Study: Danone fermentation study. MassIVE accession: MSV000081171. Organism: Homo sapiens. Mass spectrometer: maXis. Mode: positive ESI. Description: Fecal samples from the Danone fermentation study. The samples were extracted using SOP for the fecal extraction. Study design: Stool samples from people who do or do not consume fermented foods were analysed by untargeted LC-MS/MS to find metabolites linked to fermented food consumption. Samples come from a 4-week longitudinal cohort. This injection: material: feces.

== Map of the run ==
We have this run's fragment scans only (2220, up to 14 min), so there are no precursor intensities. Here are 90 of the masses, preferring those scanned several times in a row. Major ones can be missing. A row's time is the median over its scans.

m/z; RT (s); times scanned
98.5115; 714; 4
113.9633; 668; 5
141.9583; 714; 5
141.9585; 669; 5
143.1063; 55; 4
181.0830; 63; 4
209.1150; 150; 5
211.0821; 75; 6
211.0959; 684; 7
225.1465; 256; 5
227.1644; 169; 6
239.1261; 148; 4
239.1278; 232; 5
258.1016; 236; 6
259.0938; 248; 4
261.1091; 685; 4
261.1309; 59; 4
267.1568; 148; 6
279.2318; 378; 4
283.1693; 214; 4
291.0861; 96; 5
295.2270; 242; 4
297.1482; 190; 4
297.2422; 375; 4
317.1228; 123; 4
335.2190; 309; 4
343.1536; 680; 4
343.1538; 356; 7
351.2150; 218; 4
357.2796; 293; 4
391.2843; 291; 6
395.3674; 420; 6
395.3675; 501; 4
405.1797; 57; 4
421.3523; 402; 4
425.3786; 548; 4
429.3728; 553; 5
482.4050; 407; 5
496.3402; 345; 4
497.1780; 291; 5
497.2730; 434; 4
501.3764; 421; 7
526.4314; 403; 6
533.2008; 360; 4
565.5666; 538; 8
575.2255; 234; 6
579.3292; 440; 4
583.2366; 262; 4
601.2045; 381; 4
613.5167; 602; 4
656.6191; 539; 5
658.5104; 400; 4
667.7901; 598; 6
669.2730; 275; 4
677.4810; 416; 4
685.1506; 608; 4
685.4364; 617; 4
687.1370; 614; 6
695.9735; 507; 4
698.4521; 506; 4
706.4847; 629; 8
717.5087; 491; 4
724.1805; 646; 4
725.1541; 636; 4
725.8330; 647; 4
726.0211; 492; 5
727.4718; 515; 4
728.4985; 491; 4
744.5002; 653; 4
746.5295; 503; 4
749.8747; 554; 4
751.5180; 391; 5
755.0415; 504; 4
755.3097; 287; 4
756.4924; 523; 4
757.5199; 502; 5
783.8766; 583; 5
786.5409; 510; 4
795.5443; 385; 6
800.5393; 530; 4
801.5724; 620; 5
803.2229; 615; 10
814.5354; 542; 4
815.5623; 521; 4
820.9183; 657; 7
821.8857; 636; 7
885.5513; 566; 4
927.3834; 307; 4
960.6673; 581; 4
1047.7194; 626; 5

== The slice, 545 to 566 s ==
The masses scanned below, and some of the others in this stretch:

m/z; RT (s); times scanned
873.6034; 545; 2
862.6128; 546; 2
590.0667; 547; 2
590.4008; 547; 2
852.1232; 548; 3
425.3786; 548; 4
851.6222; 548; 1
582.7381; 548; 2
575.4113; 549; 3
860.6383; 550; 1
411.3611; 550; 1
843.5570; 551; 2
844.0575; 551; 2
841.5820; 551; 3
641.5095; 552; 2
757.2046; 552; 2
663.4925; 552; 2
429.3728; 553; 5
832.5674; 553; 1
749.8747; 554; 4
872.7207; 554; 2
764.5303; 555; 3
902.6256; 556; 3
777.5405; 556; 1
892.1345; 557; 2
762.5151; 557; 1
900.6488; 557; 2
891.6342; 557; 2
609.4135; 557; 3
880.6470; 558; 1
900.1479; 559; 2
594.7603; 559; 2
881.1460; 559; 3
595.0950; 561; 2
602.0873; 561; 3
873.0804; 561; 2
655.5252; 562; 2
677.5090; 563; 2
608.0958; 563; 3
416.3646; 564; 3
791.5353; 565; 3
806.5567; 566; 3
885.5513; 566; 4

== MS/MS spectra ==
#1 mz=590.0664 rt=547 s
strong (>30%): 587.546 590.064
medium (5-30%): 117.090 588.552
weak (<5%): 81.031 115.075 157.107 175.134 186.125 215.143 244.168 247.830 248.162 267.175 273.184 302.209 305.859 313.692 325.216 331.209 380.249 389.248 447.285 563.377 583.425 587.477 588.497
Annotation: Likely inorganic or metal-containing ion. (p = 0.80)

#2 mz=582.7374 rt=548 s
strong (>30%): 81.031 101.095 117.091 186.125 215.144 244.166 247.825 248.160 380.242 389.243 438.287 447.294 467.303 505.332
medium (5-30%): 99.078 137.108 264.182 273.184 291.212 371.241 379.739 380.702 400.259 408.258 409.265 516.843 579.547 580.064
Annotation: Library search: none. No formula scored well. Low-mass fragments fit 137.108 C8H13N2+, 117.091 C6H13O2+.

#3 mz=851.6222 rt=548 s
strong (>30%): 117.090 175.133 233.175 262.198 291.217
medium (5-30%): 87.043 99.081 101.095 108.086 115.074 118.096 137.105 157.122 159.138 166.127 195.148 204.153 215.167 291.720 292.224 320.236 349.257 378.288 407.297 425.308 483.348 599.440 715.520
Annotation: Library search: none. No formula scored well. Low-mass fragments fit 159.138 C9H19O2+, 157.122 C9H17O2+, 99.081 C6H11O+, 87.043 C4H7O2+.

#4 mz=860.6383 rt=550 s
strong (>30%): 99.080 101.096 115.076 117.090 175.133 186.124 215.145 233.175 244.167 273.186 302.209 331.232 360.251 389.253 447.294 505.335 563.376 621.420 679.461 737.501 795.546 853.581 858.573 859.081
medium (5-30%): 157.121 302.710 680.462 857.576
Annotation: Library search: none. No formula scored well. Low-mass fragments fit 115.076 C6H11O2+, 101.096 C6H13O+, 99.080 C6H11O+.

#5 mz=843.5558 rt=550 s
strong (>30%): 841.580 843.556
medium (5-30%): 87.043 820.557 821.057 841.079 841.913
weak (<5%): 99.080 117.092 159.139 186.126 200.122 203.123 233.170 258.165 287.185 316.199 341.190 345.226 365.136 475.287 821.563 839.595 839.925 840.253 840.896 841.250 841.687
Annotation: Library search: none. No formula scored well. Low-mass fragments fit 117.092 C6H13O2+, 87.043 C4H7O2+.

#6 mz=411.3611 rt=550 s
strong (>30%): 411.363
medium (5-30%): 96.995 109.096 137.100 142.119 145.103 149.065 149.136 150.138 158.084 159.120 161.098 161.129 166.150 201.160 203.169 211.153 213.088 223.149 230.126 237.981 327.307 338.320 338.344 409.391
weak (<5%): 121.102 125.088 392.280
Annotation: Composition C29H47O+; not identified further. A better scan would help confirm this.

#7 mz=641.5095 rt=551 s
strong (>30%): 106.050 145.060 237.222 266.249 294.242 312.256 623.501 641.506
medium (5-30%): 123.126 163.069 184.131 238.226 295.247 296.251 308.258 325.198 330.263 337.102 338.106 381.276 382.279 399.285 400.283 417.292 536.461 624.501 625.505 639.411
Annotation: Likely formula C36H68N2O7 ([M+H]+, ion C36H69N2O7+). (p = 0.97). Likely class: Carboxylic acids and derivatives.
Assigned peaks: 641.506 C36H69N2O7+ precursor | 623.501 C36H67N2O6+ (loss of H2O) | 399.285 C21H39N2O5+ | 381.276 C21H37N2O4+ | 330.263 C18H36NO4+ | 325.198 C13H29N2O7+ | 312.256 C21H32N2+• | 308.258 C19H34NO2+ | 294.242 C18H32NO2+ | 237.222 C16H29O+ | 145.060 C5H9N2O3+ | 106.050 C3H8NO3+
Possible structures for C36H68N2O7 [M+H]+ (probability): Topostin D (D640), CCCCCCCCCCCCCC(CC(=O)NCC(=O)NC(CO)C(=O)O)OC(=O)CCCCCCCCCCCC(C)C (0.14) | CC(C)CCCCCCCCCCCC(=O)OC(CCCCCCCCCCC(C)C)CC(=O)NCC(=O)NC(CO)C(=O)O (0.14) | NAGlySer 15:0/16:0, CCCCCCCCCCCCCCC(=O)OC(CCCCCCCC)CCCCCCC(=O)NCC(=O)NC(CO)C(=O)O (0.04) | not listed (0.68)

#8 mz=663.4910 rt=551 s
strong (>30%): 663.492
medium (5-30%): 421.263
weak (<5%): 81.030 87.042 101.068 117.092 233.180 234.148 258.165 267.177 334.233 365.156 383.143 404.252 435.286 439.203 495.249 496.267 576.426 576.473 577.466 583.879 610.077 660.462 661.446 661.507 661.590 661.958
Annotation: Appears at about the same time as scan 7, and the two masses fit one molecule, C36H68N2O7, as [M+H]+ there and [M+Na]+ here. The ion is then C36H68N2NaO7+.

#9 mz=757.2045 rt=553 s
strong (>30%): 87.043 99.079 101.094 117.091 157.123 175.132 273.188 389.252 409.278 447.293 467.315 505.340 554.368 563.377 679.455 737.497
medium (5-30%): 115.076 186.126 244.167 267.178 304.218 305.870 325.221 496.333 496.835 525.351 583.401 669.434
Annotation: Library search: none. No formula scored well. Low-mass fragments fit 117.091 C6H13O2+, 115.076 C6H11O2+, 87.043 C4H7O2+.

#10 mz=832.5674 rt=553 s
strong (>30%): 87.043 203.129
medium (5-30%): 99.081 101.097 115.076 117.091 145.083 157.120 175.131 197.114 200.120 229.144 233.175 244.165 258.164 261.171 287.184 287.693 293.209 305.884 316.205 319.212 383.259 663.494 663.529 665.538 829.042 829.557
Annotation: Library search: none. No formula scored well. Low-mass fragments fit 117.091 C6H13O2+, 115.076 C6H11O2+, 99.081 C6H11O+, 87.043 C4H7O2+.

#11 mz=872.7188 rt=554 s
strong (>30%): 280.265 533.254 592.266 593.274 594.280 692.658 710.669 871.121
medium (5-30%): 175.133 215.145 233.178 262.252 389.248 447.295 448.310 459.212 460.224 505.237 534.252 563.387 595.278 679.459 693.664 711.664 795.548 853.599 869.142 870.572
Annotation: Composition C50H98NO10+; not identified further.

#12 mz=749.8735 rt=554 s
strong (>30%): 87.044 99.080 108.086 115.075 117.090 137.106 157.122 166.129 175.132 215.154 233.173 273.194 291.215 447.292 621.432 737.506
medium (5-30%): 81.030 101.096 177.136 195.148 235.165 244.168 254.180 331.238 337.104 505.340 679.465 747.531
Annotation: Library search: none. No formula scored well. Low-mass fragments fit 101.096 C6H13O+, 87.044 C4H7O2+.

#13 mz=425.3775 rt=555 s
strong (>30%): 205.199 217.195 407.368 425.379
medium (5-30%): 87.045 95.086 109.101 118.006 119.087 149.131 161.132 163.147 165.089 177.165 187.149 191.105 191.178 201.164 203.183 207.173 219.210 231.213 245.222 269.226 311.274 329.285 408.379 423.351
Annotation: Composition C30H49O+; not identified further.

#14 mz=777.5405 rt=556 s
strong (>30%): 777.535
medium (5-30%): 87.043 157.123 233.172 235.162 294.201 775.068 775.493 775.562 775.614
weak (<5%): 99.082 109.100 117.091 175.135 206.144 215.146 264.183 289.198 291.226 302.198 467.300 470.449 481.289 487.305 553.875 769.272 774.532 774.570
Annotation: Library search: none. No formula scored well. Low-mass fragments fit 157.123 C9H17O2+, 117.091 C6H13O2+.

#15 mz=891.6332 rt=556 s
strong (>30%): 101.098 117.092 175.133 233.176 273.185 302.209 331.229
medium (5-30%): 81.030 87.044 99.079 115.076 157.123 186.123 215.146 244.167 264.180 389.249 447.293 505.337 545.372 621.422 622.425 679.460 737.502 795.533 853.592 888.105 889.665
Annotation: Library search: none. No formula scored well. Low-mass fragments fit 157.123 C9H17O2+, 115.076 C6H11O2+, 87.044 C4H7O2+.

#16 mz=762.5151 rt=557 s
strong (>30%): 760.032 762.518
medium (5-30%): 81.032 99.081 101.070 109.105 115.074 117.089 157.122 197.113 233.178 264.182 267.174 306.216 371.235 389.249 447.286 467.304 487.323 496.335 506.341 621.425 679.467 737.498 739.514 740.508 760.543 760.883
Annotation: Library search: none. No formula scored well. Low-mass fragments fit 101.070 C4H9N2O+, 99.081 C6H11O+.

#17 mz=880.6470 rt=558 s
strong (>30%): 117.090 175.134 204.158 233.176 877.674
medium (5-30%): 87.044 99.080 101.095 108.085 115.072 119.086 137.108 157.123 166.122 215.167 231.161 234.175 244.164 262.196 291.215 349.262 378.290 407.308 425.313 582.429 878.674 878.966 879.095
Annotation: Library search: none. No formula scored well. Low-mass fragments fit 137.108 C8H13N2+, 119.086 C9H11+, 87.044 C4H7O2+.

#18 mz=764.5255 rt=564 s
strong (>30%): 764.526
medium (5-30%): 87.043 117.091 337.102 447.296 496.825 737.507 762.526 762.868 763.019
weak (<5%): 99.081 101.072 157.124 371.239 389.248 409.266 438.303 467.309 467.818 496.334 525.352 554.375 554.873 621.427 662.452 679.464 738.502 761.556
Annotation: Best ion formula, uncertain: C43H75NO8P+. A better scan would help confirm this.

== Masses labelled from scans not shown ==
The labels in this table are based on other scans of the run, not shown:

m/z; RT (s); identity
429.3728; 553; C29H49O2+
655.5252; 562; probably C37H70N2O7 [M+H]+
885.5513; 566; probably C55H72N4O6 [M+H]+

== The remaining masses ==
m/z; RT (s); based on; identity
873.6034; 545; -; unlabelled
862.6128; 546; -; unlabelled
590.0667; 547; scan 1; probably an inorganic or metal-containing ion
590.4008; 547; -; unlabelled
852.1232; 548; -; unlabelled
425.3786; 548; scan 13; probably C30H49O+
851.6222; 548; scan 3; unlabelled
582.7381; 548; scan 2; unlabelled
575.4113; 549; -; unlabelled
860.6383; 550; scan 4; unlabelled
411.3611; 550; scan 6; probably C29H47O+
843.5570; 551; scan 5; unlabelled
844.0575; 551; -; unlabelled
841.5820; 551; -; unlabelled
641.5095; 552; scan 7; probably C36H68N2O7 [M+H]+
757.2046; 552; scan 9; unlabelled
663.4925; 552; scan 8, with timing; probably [M+Na]+ of the molecule that gives 641.5095 (C36H68N2O7)
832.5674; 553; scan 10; unlabelled
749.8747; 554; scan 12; unlabelled
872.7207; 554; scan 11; probably C50H98NO10+
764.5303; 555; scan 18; tentatively C43H75NO8P+
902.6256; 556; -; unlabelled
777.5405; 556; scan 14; unlabelled
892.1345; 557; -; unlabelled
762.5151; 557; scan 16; unlabelled
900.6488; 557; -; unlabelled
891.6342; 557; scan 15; unlabelled
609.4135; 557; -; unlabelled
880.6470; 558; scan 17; unlabelled
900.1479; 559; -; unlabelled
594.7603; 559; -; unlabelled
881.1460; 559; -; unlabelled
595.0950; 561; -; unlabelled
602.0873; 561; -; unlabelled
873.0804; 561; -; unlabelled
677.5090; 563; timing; probably [M+Na]+ of the molecule that gives 655.5252 (C37H70N2O7)
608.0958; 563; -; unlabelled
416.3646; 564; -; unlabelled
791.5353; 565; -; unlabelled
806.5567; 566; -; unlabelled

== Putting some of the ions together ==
- At 552 s, 2 masses probably come from one molecule, C36H68N2O7: 641.5095 [M+H]+ and 663.4925 [M+Na]+.
- At 562 s, 2 masses probably come from one molecule, C37H70N2O7: 655.5252 [M+H]+ and 677.5090 [M+Na]+.